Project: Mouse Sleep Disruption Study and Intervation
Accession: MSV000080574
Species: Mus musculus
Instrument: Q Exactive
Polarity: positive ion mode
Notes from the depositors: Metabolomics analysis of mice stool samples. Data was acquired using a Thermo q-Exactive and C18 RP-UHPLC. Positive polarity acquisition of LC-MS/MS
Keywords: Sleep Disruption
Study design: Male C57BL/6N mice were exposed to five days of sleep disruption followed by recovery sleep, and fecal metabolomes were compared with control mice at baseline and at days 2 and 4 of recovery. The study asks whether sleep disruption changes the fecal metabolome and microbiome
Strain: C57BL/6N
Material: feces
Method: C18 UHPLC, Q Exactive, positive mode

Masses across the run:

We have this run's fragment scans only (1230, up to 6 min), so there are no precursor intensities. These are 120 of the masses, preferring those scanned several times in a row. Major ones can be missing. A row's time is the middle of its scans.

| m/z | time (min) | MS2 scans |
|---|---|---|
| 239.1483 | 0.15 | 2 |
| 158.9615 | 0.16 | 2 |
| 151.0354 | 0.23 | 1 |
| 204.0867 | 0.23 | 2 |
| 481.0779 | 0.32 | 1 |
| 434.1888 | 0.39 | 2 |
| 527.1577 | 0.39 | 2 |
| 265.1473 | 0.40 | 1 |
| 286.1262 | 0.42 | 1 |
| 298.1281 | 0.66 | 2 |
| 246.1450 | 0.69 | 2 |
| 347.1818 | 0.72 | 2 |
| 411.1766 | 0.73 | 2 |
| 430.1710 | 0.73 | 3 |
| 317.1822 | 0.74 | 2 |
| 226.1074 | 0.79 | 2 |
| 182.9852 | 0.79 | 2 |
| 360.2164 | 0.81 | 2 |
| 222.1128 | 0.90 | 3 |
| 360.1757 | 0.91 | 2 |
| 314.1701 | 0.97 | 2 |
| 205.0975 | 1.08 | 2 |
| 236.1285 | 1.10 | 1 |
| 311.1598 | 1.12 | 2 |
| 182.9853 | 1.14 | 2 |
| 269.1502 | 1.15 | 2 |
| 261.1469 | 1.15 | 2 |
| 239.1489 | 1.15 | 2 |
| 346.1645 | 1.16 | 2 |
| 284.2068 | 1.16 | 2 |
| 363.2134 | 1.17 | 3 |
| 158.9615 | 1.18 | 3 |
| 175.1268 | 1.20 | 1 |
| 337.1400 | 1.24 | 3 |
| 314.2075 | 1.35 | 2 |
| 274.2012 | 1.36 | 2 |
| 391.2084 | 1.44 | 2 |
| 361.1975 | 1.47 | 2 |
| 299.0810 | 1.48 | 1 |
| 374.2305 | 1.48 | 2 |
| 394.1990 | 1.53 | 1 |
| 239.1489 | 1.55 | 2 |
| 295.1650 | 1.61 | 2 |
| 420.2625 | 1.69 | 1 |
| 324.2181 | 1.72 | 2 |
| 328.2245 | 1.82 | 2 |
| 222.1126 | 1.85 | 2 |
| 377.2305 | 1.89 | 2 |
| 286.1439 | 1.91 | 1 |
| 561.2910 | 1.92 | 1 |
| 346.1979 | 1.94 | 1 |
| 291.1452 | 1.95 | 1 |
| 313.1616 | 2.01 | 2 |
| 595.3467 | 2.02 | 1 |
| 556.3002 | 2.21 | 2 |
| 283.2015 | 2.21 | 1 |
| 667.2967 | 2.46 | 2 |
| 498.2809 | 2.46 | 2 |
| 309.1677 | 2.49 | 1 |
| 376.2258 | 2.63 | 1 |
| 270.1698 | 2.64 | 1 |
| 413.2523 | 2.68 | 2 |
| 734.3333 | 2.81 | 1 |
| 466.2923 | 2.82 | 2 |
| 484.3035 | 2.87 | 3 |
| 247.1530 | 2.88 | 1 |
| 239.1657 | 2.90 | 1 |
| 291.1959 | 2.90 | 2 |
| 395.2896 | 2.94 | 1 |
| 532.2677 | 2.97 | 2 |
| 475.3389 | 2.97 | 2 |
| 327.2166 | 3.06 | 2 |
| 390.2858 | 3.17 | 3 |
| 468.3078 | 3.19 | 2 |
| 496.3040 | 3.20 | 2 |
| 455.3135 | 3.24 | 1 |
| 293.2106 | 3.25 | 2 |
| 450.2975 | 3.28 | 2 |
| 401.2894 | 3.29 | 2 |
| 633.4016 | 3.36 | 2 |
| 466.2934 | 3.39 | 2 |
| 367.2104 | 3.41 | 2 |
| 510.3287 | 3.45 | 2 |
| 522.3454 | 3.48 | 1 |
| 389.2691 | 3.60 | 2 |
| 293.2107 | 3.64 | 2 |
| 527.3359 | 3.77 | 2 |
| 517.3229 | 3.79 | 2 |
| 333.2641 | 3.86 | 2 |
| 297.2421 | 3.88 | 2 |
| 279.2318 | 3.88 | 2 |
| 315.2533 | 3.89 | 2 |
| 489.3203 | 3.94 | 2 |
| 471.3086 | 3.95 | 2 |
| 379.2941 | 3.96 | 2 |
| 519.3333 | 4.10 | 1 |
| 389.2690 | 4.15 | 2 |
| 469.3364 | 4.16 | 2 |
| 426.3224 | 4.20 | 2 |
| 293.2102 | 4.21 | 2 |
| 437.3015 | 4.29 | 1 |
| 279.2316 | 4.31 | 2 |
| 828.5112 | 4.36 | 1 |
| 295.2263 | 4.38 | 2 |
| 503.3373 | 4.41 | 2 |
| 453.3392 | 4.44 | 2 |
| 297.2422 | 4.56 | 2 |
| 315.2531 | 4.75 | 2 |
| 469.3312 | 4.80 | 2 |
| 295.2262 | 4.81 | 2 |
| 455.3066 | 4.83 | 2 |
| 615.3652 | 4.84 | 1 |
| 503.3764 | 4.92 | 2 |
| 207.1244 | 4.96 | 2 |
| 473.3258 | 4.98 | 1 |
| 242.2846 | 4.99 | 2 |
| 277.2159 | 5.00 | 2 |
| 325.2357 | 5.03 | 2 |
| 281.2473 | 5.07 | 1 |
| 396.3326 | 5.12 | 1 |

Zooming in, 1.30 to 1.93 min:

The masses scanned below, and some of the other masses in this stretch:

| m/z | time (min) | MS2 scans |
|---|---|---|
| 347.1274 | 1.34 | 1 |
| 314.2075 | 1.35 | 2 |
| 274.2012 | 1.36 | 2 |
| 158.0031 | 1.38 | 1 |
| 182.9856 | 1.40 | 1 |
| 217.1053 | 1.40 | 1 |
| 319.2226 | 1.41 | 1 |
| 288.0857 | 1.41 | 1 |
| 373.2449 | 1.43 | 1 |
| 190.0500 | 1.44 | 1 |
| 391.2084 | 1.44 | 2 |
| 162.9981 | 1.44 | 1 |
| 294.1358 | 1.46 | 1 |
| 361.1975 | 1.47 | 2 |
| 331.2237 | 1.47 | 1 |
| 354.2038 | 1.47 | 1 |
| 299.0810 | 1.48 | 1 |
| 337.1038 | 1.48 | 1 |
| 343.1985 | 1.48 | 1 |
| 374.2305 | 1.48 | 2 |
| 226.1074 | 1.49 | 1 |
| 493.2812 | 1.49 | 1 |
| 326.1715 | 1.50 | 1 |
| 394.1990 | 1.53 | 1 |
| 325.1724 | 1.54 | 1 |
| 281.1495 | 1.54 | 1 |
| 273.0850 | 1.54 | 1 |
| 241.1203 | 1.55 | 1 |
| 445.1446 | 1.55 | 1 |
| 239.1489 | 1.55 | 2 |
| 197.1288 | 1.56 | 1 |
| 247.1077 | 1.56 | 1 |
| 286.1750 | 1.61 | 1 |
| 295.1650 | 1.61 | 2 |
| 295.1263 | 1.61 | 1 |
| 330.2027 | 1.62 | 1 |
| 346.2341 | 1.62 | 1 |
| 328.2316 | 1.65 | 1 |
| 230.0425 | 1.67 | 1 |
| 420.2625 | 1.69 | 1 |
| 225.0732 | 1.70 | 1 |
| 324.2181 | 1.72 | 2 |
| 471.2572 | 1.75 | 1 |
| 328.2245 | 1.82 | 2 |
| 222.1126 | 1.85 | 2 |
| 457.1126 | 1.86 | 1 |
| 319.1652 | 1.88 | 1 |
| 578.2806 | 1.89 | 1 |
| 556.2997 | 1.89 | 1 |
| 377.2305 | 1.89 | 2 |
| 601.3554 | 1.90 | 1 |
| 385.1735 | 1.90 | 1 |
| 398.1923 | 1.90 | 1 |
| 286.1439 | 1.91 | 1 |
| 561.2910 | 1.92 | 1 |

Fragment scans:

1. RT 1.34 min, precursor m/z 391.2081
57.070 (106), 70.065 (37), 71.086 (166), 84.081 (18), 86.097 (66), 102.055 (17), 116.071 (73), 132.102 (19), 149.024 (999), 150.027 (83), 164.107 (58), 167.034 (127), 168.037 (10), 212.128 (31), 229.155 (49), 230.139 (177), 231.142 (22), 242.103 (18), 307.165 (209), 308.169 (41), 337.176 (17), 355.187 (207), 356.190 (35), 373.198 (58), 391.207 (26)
Ion C17H31N2O8+, likely [M+H]+ of C17H30N2O8; structure open. Confidence 0.90. Likely class: Carboxylic acids and derivatives. This scan alone may not settle the call.
Ranked candidates for C17H30N2O8 [M+H]+: CC(C)CC(NCC(=O)C(O)C(O)C(O)CO)C(=O)N1CCCC1C(=O)O (in silico), p=0.13; other, p=0.87
Assigned peaks: 391.207 = C17H31N2O8+ (precursor); 373.198 = C17H29N2O7+ (H2O lost); 355.187 = C17H27N2O6+ (2 H2O lost); 307.165 = C16H23N2O4+; 230.139 = C11H20NO4+; 229.155 = C11H21N2O3+; 167.034 = C8H7O4+; 164.107 = C10H14NO+; 149.024 = C8H5O3+; 116.071 = C5H10NO2+; 86.097 = C5H12N+; 71.086 = C5H11+; 57.070 = C4H9+

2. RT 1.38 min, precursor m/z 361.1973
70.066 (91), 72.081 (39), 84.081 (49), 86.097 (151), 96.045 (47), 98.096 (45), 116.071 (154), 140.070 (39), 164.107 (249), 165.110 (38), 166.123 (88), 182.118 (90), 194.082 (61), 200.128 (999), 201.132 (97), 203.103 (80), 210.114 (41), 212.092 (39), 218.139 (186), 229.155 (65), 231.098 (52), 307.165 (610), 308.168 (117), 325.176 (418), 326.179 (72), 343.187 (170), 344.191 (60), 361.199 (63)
Ion C16H29N2O7+, likely [M+H]+ of C16H28N2O7; structure open. Confidence 0.77. Likely class: Carboxylic acids and derivatives.
Assigned peaks: 361.199 = C16H29N2O7+ (precursor); 343.187 = C16H27N2O6+ (H2O lost); 325.176 = C16H25N2O5+ (2 H2O lost); 307.165 = C16H23N2O4+ (3 H2O lost); 231.098 = C9H15N2O5+; 229.155 = C11H21N2O3+; 218.139 = C10H20NO4+; 210.114 = C11H16NO3+; 203.103 = C8H15N2O4+; 200.128 = C10H18NO3+; 194.082 = C10H12NO3+; 182.118 = C10H16NO2+; 166.123 = C10H16NO+; 164.107 = C10H14NO+; 116.071 = C5H10NO2+; 98.096 = C6H12N+; 96.045 = C5H6NO+; 86.097 = C5H12N+; 84.081 = C5H10N+; 70.066 = C4H8N+

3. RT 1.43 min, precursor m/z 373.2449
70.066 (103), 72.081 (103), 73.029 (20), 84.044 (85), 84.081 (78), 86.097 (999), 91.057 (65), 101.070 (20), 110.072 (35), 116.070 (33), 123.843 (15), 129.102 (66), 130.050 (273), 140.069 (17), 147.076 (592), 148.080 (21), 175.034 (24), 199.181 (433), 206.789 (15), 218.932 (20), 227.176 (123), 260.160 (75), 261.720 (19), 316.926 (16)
Tentatively Ile-Ile-Gln, CCC(C)C(N)C(=O)NC(C(=O)NC(CCC(N)=O)C(=O)O)C(C)CC or a related isomer (C17H32N4O5, [M+H]+). Confidence 0.52.
Ranked candidates for C17H32N4O5 [M+H]+: Ile-Ile-Gln, CCC(C)C(N)C(=O)NC(C(=O)NC(CCC(N)=O)C(=O)O)C(C)CC, p=0.12; Ile-Leu-Gln, CCC(C)C(N)C(=O)NC(CC(C)C)C(=O)NC(CCC(N)=O)C(=O)O, p=0.04; Leu-Leu-Gln, CC(C)CC(N)C(=O)NC(CC(C)C)C(=O)NC(CCC(N)=O)C(=O)O, p=0.03; other, p=0.81
Assigned peaks: 260.160 = C11H22N3O4+; 227.176 = C12H23N2O2+; 199.181 = C11H23N2O+; 147.076 = C5H11N2O3+; 130.050 = C5H8NO3+; 129.102 = C6H13N2O+; 86.097 = C5H12N+; 84.081 = C5H10N+; 84.044 = C4H6NO+; 72.081 = C4H10N+; 70.066 = C4H8N+

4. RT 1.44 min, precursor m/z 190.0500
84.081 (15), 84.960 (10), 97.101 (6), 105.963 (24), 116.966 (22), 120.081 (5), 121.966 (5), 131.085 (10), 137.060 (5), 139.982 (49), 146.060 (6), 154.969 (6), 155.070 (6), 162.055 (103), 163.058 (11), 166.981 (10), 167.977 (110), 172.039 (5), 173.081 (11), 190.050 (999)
Tentative composition C10H8NO3+.

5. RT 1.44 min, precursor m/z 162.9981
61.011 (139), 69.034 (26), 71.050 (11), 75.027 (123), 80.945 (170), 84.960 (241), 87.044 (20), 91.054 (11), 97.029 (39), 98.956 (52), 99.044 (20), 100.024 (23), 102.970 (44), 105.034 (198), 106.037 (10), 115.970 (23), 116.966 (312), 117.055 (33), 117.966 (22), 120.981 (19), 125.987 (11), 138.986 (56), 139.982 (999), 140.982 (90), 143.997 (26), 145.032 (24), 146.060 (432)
Reads as inorganic or metal-containing ion. Confidence 0.80.

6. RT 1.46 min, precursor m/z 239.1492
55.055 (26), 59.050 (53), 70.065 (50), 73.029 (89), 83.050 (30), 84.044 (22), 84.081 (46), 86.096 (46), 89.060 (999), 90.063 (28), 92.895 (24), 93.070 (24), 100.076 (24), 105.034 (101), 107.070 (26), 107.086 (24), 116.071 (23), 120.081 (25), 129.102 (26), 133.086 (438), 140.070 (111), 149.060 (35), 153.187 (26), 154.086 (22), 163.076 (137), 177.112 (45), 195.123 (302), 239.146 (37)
[M+H]+ of C10H22O6, probably pentaethylene glycol, OCCOCCOCCOCCOCCO. Confidence 0.83. Likely class: Organooxygen compounds.
Ranked candidates for C10H22O6 [M+H]+: pentaethylene glycol, OCCOCCOCCOCCOCCO, p=0.83; other, p=0.17
Assigned peaks: 195.123 = C8H19O5+ (C2H4O lost); 177.112 = C8H17O4+ (piece *CCOCCOCCOCCO); 133.086 = C6H13O3+ (piece *CCOCCOCCO); 105.034 = C7H5O+; 89.060 = C4H9O2+ (piece *CCOCCO); 73.029 = C3H5O2+; 59.050 = C3H7O+

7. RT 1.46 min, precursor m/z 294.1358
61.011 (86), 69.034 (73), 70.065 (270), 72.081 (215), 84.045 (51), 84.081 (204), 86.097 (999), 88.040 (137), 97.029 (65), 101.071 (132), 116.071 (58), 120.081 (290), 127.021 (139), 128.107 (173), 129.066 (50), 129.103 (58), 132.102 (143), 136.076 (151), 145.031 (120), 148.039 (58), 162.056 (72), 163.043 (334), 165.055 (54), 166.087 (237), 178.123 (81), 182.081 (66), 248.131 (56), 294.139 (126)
Formula candidates: C12H24NO5S+, score 0.59. The first would be C12H23NO5S as [M+H]+. If C12H24NO5S+: peaks explained: 248.131 C11H22NO3S+, 182.081 C9H12NO3+, 178.123 C11H16NO+, 166.087 C9H12NO2+, 165.055 C9H9O3+, 163.043 C6H11O3S+, 162.056 C9H8NO2+, 148.039 C8H6NO2+, 145.031 C6H9O2S+, 136.076 C8H10NO+, 132.102 C6H14NO2+, 128.107 C7H14NO+, 127.021 C6H7OS+, 120.081 C8H10N+, 116.071 C5H10NO2+, 97.029 C5H5O2+, 88.040 C3H6NO2+, 86.097 C5H12N+, 84.081 C5H10N+, 84.045 C4H6NO+, 72.081 C4H10N+, 70.065 C4H8N+, 69.034 C4H5O+, 61.011 C2H5S+.

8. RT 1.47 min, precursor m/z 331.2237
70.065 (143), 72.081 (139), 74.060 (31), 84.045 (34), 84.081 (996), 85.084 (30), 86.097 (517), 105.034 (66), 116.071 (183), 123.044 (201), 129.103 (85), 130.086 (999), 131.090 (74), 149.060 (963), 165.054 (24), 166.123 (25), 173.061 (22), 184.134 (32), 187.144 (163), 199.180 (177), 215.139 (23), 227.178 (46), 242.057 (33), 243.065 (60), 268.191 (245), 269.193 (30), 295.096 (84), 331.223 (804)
Ion C16H31N2O5+, likely [M+H]+ of C16H30N2O5; structure open. Confidence 0.74.
Assigned peaks: 331.223 = C16H31N2O5+ (precursor); 268.191 = C15H26NO3+ (CH5NO2 lost); 199.180 = C11H23N2O+; 187.144 = C9H19N2O2+; 149.060 = C9H9O2+; 130.086 = C6H12NO2+; 129.103 = C6H13N2O+; 123.044 = C7H7O2+; 116.071 = C5H10NO2+; 105.034 = C7H5O+; 86.097 = C5H12N+; 84.081 = C5H10N+; 72.081 = C4H10N+; 70.065 = C4H8N+

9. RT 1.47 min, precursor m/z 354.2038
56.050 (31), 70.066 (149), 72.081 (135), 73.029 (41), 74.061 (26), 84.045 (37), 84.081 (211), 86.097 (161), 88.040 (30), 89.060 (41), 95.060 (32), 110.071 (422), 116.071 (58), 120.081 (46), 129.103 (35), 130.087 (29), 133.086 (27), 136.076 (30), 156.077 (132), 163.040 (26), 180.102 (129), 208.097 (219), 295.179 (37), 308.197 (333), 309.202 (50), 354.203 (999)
Ion C17H28N3O5+, likely [M+H]+ of C17H27N3O5; structure open. Confidence 0.72.
Assigned peaks: 354.203 = C17H28N3O5+ (precursor); 308.197 = C16H26N3O3+ (CH2O2 lost); 208.097 = C11H14NO3+; 180.102 = C10H14NO2+; 156.077 = C6H10N3O2+; 136.076 = C8H10NO+; 130.087 = C6H12NO2+; 129.103 = C6H13N2O+; 120.081 = C8H10N+; 116.071 = C5H10NO2+; 110.071 = C5H8N3+; 95.060 = C5H7N2+; 88.040 = C3H6NO2+; 86.097 = C5H12N+; 84.081 = C5H10N+; 84.045 = C4H6NO+; 74.061 = C3H8NO+; 73.029 = C3H5O2+; 72.081 = C4H10N+; 70.066 = C4H8N+; 56.050 = C3H6N+

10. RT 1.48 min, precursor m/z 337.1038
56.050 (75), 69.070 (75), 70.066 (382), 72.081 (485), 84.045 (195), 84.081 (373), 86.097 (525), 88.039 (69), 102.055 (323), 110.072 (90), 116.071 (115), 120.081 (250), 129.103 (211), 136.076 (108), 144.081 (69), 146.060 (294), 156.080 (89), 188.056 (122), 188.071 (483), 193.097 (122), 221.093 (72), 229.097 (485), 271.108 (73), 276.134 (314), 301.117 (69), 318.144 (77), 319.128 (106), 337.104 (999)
Low-mass fragments fit 144.081 C10H10N+, 136.076 C8H10NO+, 120.081 C8H10N+, 116.071 C5H10NO2+, 102.055 C4H8NO2+, 88.039 C3H6NO2+, 86.097 C5H12N+, 84.081 C5H10N+, 84.045 C4H6NO+, 72.081 C4H10N+, 70.066 C4H8N+, 69.070 C5H9+, 56.050 C3H6N+. Often a marker: 136.076 (tyrosine immonium), 120.081 (phenylalanine immonium), 86.097 (leucine or isoleucine immonium); isomers are possible. Formula candidates: C15H17N2O7+, score 0.36.

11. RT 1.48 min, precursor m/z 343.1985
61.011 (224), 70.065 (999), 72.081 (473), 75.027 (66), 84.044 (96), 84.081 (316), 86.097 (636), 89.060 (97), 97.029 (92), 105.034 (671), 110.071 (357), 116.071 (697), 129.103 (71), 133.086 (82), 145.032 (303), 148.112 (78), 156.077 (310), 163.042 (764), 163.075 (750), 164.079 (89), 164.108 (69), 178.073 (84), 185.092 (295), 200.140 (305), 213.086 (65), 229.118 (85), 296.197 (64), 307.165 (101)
Ion C15H27N4O5+, likely [M+H]+ of C15H26N4O5; structure open. This scan alone may not settle the call. Confidence 0.92.
Assigned peaks: 229.118 = C10H17N2O4+; 213.086 = C9H13N2O4+; 200.140 = C9H18N3O2+; 185.092 = C8H13N2O3+; 164.108 = C10H14NO+; 163.075 = C10H11O2+; 156.077 = C6H10N3O2+; 148.112 = C10H14N+; 133.086 = C6H13O3+; 129.103 = C6H13N2O+; 116.071 = C5H10NO2+; 110.071 = C5H8N3+; 105.034 = C7H5O+; 97.029 = C5H5O2+; 89.060 = C4H9O2+; 86.097 = C5H12N+; 84.081 = C5H10N+; 84.044 = C4H6NO+; 72.081 = C4H10N+; 70.065 = C4H8N+

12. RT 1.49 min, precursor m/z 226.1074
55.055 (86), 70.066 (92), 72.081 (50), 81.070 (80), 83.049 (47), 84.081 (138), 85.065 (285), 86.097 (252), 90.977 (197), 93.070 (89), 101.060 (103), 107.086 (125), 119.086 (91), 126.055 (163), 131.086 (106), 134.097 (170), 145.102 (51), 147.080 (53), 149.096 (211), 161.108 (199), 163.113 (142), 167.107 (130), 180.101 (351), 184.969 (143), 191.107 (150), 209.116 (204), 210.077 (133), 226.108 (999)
Tentative composition C11H16NO4+. Confidence 0.88.
Assigned peaks: 226.108 = C11H16NO4+ (precursor); 210.077 = C10H12NO4+ (CH4 lost); 180.101 = C10H14NO2+ (CH2O2 lost); 167.107 = C10H15O2+ (CHNO2 lost); 149.096 = C10H13O+ (CH3NO3 lost); 147.080 = C10H11O+ (CH5NO3 lost); 134.097 = C9H12N+ (C2H4O4 lost); 131.086 = C10H11+ (CH5NO4 lost); 126.055 = C6H8NO2+; 119.086 = C9H11+; 107.086 = C8H11+; 101.060 = C5H9O2+; 93.070 = C7H9+; 86.097 = C5H12N+; 85.065 = C5H9O+; 84.081 = C5H10N+; 83.049 = C5H7O+; 81.070 = C6H9+; 72.081 = C4H10N+; 70.066 = C4H8N+; 55.055 = C4H7+

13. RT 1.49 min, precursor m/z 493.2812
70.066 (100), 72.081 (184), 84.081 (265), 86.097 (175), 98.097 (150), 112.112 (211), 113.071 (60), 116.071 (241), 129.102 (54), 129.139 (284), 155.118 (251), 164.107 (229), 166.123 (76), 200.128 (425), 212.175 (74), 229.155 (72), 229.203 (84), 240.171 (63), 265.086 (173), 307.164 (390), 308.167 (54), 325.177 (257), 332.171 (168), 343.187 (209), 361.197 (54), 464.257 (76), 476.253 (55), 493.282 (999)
Ion C28H37N4O4+, likely [M+H]+ of C28H36N4O4; structure open. Confidence 0.77.
Ranked candidates for C28H36N4O4 [M+H]+: O=C1C2c3cc(ccc3OC2c2ccc(O)cc2)C2CC(O)=NCCCN1CCCCNCCCN2, p=0.44; O=C1CC2NCCCNCCCCN(CCCN1)C(=O)C=Cc1ccc(O)c(c1)Oc1ccc2cc1, p=0.11; other, p=0.45
Assigned peaks: 493.282 = C28H37N4O4+ (precursor); 476.253 = C28H34N3O4+ (NH3 lost); 464.257 = C27H34N3O4+ (CH3N lost); 325.177 = C19H23N3O2+•; 307.164 = C16H23N2O4+; 265.086 = C17H13O3+; 240.171 = C12H22N3O2+; 229.203 = C11H25N4O+; 229.155 = C11H21N2O3+; 212.175 = C11H22N3O+; 200.128 = C10H18NO3+; 166.123 = C10H16NO+; 164.107 = C10H14NO+; 155.118 = C8H15N2O+; 129.139 = C7H17N2+; 129.102 = C6H13N2O+; 116.071 = C5H10NO2+; 113.071 = C5H9N2O+; 112.112 = C7H14N+; 98.097 = C6H12N+; 86.097 = C5H12N+; 84.081 = C5H10N+; 72.081 = C4H10N+; 70.066 = C4H8N+

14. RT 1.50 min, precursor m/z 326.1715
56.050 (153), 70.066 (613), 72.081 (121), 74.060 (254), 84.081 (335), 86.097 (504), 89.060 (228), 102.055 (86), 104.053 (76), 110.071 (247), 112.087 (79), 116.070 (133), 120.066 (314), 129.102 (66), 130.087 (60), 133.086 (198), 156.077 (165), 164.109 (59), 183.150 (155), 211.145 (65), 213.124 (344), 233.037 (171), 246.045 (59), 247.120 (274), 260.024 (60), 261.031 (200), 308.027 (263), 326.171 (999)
Ion C15H24N3O5+, likely [M+H]+ of C15H23N3O5; structure open. This scan alone may not settle the call. Confidence 0.81.
Assigned peaks: 326.171 = C15H24N3O5+ (precursor); 247.120 = C14H17NO3+•; 213.124 = C10H17N2O3+; 211.145 = C11H19N2O2+; 183.150 = C10H19N2O+; 156.077 = C6H10N3O2+; 133.086 = C6H13O3+; 130.087 = C6H12NO2+; 129.102 = C6H13N2O+; 120.066 = C4H10NO3+; 116.070 = C5H10NO2+; 112.087 = C5H10N3+; 110.071 = C5H8N3+; 102.055 = C4H8NO2+; 89.060 = C4H9O2+; 86.097 = C5H12N+; 84.081 = C5H10N+; 74.060 = C3H8NO+; 72.081 = C4H10N+; 70.066 = C4H8N+; 56.050 = C3H6N+

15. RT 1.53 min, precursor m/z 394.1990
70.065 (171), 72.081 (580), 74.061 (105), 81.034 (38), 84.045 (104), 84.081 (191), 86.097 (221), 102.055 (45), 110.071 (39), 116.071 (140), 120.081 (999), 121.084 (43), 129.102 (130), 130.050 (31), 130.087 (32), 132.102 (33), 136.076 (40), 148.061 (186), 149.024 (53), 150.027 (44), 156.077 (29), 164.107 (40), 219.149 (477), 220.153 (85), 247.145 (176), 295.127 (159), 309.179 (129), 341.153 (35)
Ion C19H28N3O6+, likely [M+H]+ of C19H27N3O6; structure open. This scan alone may not settle the call. Confidence 0.85.
Ranked candidates for C19H27N3O6 [M+H]+: Val-Phe-Glu, CC(C)C(N)C(=O)NC(Cc1ccccc1)C(=O)NC(CCC(=O)O)C(=O)O, p=0.44; other, p=0.56
Assigned peaks: 309.179 = C16H25N2O4+ (C3H3NO2 lost); 295.127 = C14H19N2O5+ (C5H9NO lost); 247.145 = C14H19N2O2+; 219.149 = C13H19N2O+; 164.107 = C10H14NO+; 149.024 = C8H5O3+; 148.061 = C5H10NO4+; 129.102 = C6H13N2O+; 120.081 = C8H10N+; 116.071 = C5H10NO2+; 102.055 = C4H8NO2+; 86.097 = C5H12N+; 84.081 = C5H10N+; 84.045 = C4H6NO+; 74.061 = C3H8NO+; 72.081 = C4H10N+; 70.065 = C4H8N+

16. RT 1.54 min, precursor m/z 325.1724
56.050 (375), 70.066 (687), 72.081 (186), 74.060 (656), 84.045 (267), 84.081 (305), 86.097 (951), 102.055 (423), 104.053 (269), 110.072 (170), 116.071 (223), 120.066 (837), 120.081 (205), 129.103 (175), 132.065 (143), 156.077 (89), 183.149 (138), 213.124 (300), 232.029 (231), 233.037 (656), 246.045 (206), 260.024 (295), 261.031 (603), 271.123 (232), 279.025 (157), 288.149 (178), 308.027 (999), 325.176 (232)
Low-mass fragments fit 132.065 C5H10NO3+, 120.081 C8H10N+, 120.066 C4H10NO3+, 116.071 C5H10NO2+, 102.055 C4H8NO2+, 86.097 C5H12N+, 84.081 C5H10N+, 84.045 C4H6NO+, 74.060 C3H8NO+, 72.081 C4H10N+, 70.066 C4H8N+, 56.050 C3H6N+. Often a marker: 120.081 (phenylalanine immonium), 86.097 (leucine or isoleucine immonium), 84.081 (lysine or pipecolate immonium); isomers are possible.

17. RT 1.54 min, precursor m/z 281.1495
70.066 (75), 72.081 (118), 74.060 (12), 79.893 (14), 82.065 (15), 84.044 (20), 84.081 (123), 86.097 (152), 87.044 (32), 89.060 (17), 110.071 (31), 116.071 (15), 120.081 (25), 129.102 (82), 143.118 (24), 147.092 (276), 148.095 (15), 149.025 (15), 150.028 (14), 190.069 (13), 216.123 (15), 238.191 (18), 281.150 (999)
Ion C14H21N2O4+, likely [M+H]+ of C14H20N2O4; structure open. Confidence 0.71.
Assigned peaks: 281.150 = C14H21N2O4+ (precursor); 216.123 = C10H18NO4+ (C4H3N lost); 149.025 = C8H5O3+; 147.092 = C9H11N2+; 143.118 = C7H15N2O+; 129.102 = C6H13N2O+; 120.081 = C8H10N+; 116.071 = C5H10NO2+; 87.044 = C4H7O2+; 86.097 = C5H12N+; 84.081 = C5H10N+; 84.044 = C4H6NO+; 82.065 = C5H8N+; 74.060 = C3H8NO+; 72.081 = C4H10N+; 70.066 = C4H8N+

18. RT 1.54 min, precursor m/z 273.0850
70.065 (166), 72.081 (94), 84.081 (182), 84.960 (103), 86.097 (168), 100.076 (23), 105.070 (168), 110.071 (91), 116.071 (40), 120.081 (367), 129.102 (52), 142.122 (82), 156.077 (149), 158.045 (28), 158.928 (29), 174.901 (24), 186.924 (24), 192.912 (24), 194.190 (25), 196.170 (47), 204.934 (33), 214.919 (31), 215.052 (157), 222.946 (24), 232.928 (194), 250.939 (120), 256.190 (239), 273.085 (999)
Tentative composition C12H14N2NaO4+. Another ion of the same compound would help confirm this.

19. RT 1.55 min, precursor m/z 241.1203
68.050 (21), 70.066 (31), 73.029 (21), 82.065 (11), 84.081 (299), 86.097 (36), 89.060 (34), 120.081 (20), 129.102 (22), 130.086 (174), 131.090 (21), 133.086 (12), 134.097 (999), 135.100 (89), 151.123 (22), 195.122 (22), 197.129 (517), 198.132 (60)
Low-mass fragments fit 134.097 C9H12N+, 84.081 C5H10N+. Often a marker: 84.081 (lysine or pipecolate immonium); isomers are possible.

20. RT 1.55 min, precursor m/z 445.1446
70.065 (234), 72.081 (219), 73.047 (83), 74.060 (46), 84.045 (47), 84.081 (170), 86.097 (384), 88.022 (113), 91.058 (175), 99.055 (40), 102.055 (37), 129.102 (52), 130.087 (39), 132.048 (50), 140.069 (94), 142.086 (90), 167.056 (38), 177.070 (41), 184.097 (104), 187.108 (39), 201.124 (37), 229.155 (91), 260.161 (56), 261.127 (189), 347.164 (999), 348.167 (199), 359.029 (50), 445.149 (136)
Tentative composition C15H30N2O9PS+. Confidence 0.71.
Assigned peaks: 359.029 = C9H16N2O9PS+ (C6H14 lost); 347.164 = C15H27N2O5S+ (H3PO4 lost); 229.155 = C11H21N2O3+; 184.097 = C9H14NO3+; 142.086 = C7H12NO2+; 132.048 = C5H10NOS+; 129.102 = C6H13N2O+; 99.055 = C4H7N2O+; 91.058 = C4H11S+; 88.022 = C3H6NS+; 86.097 = C5H12N+; 84.081 = C5H10N+; 84.045 = C4H6NO+; 74.060 = C3H8NO+; 72.081 = C4H10N+; 70.065 = C4H8N+

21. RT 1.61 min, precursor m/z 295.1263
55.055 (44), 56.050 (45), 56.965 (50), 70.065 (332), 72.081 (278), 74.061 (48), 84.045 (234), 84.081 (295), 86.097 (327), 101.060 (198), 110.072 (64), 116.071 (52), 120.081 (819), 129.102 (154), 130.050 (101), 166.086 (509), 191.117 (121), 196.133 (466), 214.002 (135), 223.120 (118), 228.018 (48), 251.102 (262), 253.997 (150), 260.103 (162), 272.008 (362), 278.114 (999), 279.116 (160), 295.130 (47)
Low-mass fragments fit 130.050 C5H8NO3+, 120.081 C8H10N+, 116.071 C5H10NO2+, 101.060 C5H9O2+, 86.097 C5H12N+, 84.081 C5H10N+, 84.045 C4H6NO+, 72.081 C4H10N+, 70.065 C4H8N+. Often a marker: 120.081 (phenylalanine immonium), 86.097 (leucine or isoleucine immonium), 84.081 (lysine or pipecolate immonium); isomers are possible.

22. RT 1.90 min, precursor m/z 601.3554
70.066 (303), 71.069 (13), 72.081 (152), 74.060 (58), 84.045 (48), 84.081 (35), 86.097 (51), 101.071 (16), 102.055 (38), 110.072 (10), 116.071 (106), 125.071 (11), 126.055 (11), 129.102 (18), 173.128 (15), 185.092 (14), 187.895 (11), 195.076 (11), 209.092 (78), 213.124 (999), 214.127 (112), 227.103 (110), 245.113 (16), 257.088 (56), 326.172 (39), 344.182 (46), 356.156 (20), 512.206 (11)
Tentative composition C27H49N6O9+. Confidence 0.88.
Assigned peaks: 344.182 = C15H26N3O6+; 213.124 = C10H17N2O3+; 209.092 = C10H13N2O3+; 116.071 = C5H10NO2+; 86.097 = C5H12N+; 84.045 = C4H6NO+; 74.060 = C3H8NO+; 72.081 = C4H10N+; 70.066 = C4H8N+

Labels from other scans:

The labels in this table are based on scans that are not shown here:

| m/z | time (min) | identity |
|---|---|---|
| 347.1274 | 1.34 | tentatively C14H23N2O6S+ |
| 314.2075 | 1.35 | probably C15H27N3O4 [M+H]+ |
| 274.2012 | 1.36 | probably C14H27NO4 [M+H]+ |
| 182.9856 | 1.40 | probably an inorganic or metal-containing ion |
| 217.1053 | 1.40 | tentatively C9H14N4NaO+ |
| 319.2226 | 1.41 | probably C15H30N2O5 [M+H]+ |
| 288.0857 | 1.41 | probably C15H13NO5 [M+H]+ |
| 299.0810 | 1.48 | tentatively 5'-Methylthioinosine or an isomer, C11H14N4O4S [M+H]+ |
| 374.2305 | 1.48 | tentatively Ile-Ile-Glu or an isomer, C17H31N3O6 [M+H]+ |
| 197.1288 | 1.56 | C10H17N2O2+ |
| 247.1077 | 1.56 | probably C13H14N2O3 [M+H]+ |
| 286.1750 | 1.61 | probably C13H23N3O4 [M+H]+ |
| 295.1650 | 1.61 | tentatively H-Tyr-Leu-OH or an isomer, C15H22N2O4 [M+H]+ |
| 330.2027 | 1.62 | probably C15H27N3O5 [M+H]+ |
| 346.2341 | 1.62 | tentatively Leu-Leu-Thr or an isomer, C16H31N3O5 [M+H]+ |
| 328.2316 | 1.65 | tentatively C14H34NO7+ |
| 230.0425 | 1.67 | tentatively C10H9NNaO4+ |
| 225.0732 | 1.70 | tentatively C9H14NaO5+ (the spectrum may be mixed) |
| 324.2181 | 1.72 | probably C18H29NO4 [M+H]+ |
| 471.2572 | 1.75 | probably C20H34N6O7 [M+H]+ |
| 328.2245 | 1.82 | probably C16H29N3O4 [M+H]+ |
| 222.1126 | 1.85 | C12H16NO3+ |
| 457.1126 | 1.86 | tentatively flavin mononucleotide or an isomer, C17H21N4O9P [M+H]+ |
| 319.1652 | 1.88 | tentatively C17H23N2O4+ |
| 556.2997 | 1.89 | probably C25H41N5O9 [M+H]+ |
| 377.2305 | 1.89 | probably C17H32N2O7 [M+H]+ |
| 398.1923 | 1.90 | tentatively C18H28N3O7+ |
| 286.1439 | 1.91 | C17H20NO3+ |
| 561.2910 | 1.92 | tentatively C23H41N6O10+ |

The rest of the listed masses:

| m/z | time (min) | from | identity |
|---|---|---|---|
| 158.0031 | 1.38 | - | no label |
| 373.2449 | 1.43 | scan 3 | tentatively Ile-Ile-Gln or an isomer, C17H32N4O5 [M+H]+ |
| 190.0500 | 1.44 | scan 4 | tentatively C10H8NO3+ |
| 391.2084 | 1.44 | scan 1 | probably C17H30N2O8 [M+H]+ |
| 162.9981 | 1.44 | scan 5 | probably an inorganic or metal-containing ion |
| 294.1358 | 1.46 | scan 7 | no label |
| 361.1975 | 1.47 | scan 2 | probably C16H28N2O7 [M+H]+ |
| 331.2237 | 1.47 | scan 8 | probably C16H30N2O5 [M+H]+ |
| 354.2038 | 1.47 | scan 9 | probably C17H27N3O5 [M+H]+ |
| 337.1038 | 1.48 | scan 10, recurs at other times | no label (perhaps background, or a peak's tail) |
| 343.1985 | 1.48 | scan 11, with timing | probably [M+NH4]+ of the molecule that gives 326.1715 (C15H23N3O5) |
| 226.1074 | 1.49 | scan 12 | tentatively C11H16NO4+ |
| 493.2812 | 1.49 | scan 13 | probably C28H36N4O4 [M+H]+ |
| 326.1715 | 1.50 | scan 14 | probably C15H23N3O5 [M+H]+ |
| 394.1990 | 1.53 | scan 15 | probably C19H27N3O6 [M+H]+ |
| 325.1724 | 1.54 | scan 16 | no label |
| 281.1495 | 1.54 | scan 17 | probably C14H20N2O4 [M+H]+ |
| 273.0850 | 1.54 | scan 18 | tentatively C12H14N2NaO4+ |
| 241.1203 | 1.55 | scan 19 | no label |
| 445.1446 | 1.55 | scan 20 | tentatively C15H30N2O9PS+ |
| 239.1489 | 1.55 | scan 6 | likely pentaethylene glycol, C10H22O6 [M+H]+, usually a lab contaminant |
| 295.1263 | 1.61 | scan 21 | no label |
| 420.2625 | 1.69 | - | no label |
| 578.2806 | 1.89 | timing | probably [M+Na]+ of the molecule that gives 556.2997 (C25H41N5O9) |
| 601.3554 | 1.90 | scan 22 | tentatively C27H49N6O9+ |
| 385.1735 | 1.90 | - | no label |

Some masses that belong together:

- At 1.50 min, 2 masses probably come from one molecule, C15H23N3O5: 326.1715 [M+H]+ and 343.1985 [M+NH4]+.
- At 1.89 min, 2 masses probably come from one molecule, C25H41N5O9: 556.2997 [M+H]+ and 578.2806 [M+Na]+.